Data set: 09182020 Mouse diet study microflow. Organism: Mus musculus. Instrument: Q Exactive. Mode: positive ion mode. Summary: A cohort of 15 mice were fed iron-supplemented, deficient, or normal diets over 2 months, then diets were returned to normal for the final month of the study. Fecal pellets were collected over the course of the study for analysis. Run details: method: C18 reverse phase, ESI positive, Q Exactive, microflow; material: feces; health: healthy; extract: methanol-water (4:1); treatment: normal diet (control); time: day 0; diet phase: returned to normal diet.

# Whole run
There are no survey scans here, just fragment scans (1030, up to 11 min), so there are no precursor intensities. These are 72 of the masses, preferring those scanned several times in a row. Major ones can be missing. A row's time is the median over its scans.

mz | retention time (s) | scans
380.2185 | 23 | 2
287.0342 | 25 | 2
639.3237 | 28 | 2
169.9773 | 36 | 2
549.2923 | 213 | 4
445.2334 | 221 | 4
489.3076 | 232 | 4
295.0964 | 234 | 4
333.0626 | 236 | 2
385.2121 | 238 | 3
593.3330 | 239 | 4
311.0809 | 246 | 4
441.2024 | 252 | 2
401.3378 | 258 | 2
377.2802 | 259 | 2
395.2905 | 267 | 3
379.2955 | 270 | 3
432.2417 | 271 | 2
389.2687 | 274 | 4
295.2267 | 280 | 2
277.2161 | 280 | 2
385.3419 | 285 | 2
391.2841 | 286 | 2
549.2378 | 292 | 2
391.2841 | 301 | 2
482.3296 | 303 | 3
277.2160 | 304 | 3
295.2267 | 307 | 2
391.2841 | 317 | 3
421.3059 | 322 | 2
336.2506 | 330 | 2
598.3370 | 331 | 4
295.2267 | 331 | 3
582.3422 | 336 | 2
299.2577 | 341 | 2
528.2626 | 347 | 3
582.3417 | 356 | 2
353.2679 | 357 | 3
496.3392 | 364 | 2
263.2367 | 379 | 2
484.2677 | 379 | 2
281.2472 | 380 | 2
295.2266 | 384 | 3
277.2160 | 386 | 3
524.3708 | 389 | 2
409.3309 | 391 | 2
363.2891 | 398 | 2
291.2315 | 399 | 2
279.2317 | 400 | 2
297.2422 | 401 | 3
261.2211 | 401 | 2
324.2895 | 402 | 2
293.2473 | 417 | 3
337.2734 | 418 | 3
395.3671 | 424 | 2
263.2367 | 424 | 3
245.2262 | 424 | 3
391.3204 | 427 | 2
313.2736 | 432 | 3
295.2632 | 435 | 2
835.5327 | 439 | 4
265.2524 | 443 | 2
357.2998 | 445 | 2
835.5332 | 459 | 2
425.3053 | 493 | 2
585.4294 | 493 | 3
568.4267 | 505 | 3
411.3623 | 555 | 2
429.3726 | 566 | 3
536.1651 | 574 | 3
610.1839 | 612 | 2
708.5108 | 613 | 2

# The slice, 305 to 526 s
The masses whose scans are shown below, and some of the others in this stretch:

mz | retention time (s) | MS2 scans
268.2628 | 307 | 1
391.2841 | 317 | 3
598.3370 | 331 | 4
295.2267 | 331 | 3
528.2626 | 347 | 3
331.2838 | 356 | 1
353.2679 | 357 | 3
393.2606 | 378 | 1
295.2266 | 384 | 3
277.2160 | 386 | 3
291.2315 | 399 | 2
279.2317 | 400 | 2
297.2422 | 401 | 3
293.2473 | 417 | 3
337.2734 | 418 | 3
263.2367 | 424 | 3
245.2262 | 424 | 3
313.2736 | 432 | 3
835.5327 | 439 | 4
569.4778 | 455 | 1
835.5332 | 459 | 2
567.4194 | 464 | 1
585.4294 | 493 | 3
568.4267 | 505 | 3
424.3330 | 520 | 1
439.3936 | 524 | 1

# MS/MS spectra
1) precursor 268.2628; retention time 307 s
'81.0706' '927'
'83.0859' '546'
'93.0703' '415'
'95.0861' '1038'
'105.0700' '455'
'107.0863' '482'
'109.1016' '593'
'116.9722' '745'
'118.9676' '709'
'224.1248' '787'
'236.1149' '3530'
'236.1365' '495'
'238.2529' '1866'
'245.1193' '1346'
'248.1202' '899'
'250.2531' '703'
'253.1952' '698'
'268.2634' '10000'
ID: Composition C17H34NO+; not identified further. A better scan would help confirm this.

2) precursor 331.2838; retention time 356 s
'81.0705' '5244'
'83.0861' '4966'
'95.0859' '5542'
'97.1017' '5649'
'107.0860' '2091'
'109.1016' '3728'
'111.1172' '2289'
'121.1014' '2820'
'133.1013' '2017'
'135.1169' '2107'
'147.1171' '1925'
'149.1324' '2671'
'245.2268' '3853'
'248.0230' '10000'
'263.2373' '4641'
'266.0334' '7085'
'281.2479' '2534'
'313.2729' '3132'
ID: Ion C19H39O4+, likely [M+H]+ of C19H38O4; structure open. Estimated probability 0.99.
Chance of each structure for C19H38O4 [M+H]+:
methyl 10,18-dihydroxyoctadecanoate, COC(=O)CCCCCCCCC(O)CCCCCCCCO 0.11
methyl 9,18-dihydroxyoctadecanoate, COC(=O)CCCCCCCC(O)CCCCCCCCCO 0.06
none of these 0.83
Peak assignments:
281.2479 C18H33O2+
263.2373 C18H31O+
245.2268 C18H29+
149.1324 C11H17+
147.1171 C11H15+
135.1169 C10H15+
133.1013 C10H13+
111.1172 C8H15+
109.1016 C8H13+
107.0860 C8H11+
97.1017 C7H13+
95.0859 C7H11+
83.0861 C6H11+
81.0705 C6H9+

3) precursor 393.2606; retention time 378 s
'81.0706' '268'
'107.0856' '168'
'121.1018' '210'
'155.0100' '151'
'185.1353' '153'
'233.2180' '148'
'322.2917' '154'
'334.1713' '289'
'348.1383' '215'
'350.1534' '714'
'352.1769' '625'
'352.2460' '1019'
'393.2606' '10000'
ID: Composition C21H38NaO5+; not identified further. Another ion of the same compound would help confirm this.

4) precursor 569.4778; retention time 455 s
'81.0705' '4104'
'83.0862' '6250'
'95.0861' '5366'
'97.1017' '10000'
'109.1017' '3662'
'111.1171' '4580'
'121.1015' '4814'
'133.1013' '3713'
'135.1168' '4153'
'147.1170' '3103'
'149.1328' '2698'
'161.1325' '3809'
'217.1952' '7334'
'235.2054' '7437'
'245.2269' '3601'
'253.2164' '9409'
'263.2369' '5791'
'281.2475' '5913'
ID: Formula only (level 4): C34H64O6, [M+H]+.
Peak assignments:
281.2475 C18H33O2+
263.2369 C18H31O+
253.2164 C16H29O2+
245.2269 C18H29+
235.2054 C16H27O+
217.1952 C16H25+
161.1325 C12H17+
149.1328 C11H17+
147.1170 C11H15+
135.1168 C10H15+
133.1013 C10H13+
111.1171 C8H15+
109.1017 C8H13+
97.1017 C7H13+
95.0861 C7H11+
83.0862 C6H11+
81.0705 C6H9+

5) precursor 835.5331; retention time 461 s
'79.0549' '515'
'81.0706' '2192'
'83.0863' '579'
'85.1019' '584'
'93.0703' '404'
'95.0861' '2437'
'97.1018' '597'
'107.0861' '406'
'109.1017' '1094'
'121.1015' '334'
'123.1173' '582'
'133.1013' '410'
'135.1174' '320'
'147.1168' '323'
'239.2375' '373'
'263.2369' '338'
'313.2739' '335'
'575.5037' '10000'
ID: Ion C43H80O13P+, likely [M+H]+ of C43H79O13P; structure open. Estimated probability 0.98. Likely class: Glycerophospholipids.
Peak assignments:
575.5037 C37H67O4+
133.1013 C10H13+
123.1173 C9H15+
109.1017 C8H13+
107.0861 C8H11+
97.1018 C7H13+
95.0861 C7H11+
93.0703 C7H9+
85.1019 C6H13+
83.0863 C6H11+
81.0706 C6H9+
79.0549 C6H7+

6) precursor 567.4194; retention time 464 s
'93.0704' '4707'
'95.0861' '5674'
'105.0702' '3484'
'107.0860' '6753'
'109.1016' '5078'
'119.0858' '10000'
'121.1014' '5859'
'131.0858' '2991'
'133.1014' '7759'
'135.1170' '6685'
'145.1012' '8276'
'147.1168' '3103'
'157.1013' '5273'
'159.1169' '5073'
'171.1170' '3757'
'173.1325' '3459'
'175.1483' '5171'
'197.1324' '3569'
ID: Composition C40H55O2+; not identified further. Estimated probability 1.00. Likely class: Prenol lipids.
Peak assignments:
197.1324 C15H17+
175.1483 C13H19+
173.1325 C13H17+
171.1170 C13H15+
159.1169 C12H15+
157.1013 C12H13+
147.1168 C11H15+
145.1012 C11H13+
135.1170 C10H15+
133.1014 C10H13+
131.0858 C10H11+
119.0858 C9H11+
109.1016 C8H13+
107.0860 C8H11+
105.0702 C8H9+
95.0861 C7H11+
93.0704 C7H9+

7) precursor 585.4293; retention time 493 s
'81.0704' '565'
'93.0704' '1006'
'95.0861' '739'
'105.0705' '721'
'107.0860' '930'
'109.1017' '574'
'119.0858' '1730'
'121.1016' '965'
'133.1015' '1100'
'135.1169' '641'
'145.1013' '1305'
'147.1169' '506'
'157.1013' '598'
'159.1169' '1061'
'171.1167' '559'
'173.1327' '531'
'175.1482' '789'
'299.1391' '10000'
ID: Composition C40H57O3+; not identified further. Some main peaks are unassigned, so the spectrum may be mixed.

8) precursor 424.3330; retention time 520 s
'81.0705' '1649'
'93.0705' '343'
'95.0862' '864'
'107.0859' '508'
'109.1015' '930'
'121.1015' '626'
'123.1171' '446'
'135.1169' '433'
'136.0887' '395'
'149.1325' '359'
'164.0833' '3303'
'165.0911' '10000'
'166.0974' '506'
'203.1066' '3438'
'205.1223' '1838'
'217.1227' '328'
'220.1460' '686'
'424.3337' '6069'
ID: Formula only (level 4): ion C29H44O2+; adduct uncertain.
Peak assignments:
424.3337 C29H44O2+ precursor
205.1223 C13H17O2+
203.1066 C13H15O2+
165.0911 C10H13O2+
164.0833 C10H12O2+•
135.1169 C10H15+
123.1171 C9H15+
109.1015 C8H13+
107.0859 C8H11+
95.0862 C7H11+
81.0705 C6H9+

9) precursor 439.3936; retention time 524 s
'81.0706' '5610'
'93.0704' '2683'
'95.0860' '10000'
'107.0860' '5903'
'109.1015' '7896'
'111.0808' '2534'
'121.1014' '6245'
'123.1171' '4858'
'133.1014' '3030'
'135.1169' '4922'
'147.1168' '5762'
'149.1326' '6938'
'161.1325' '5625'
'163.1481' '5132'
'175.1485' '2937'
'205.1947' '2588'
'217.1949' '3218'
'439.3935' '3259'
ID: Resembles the [M+H-H2O]+ spectrum of Allobetulin (CC1(C)CCC23CCC4(C)C(CCC5C6(C)CCC(O)C(C)(C)C6CCC54C)C2C1OC3, m/z 425.3778); the precursor differs by +CH2. Ion formula C31H51O+. Reads as one more CH2 (methylated form or homolog). The formula is firmer than the structure.
Peak assignments:
439.3935 C31H51O+ precursor
217.1949 C16H25+
205.1947 C15H25+
175.1485 C13H19+
163.1481 C12H19+
161.1325 C12H17+
149.1326 C11H17+
147.1168 C11H15+
135.1169 C10H15+
133.1014 C10H13+
123.1171 C9H15+
109.1015 C8H13+
107.0860 C8H11+
95.0860 C7H11+
93.0704 C7H9+
81.0706 C6H9+

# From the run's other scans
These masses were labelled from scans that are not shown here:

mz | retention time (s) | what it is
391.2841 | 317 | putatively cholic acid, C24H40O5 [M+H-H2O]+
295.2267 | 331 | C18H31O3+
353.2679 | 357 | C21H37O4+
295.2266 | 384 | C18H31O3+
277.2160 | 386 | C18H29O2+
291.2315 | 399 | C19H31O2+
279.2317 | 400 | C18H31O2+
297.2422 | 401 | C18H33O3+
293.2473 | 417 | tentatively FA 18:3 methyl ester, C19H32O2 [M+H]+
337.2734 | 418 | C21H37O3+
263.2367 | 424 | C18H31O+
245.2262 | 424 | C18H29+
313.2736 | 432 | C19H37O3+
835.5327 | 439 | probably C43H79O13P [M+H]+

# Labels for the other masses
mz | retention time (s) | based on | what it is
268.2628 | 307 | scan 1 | probably C17H34NO+
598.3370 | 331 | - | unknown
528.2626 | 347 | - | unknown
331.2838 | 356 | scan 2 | probably C19H38O4 [M+H]+
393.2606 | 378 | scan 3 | probably C21H38NaO5+
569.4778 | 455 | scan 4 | probably C34H64O6 [M+H]+
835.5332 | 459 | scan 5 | probably C43H79O13P [M+H]+
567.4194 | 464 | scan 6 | C40H55O2+
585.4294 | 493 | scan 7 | probably C40H57O3+ (the spectrum may be mixed)
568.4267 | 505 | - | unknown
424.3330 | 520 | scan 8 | C29H44O2+
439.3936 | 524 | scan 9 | C31H51O+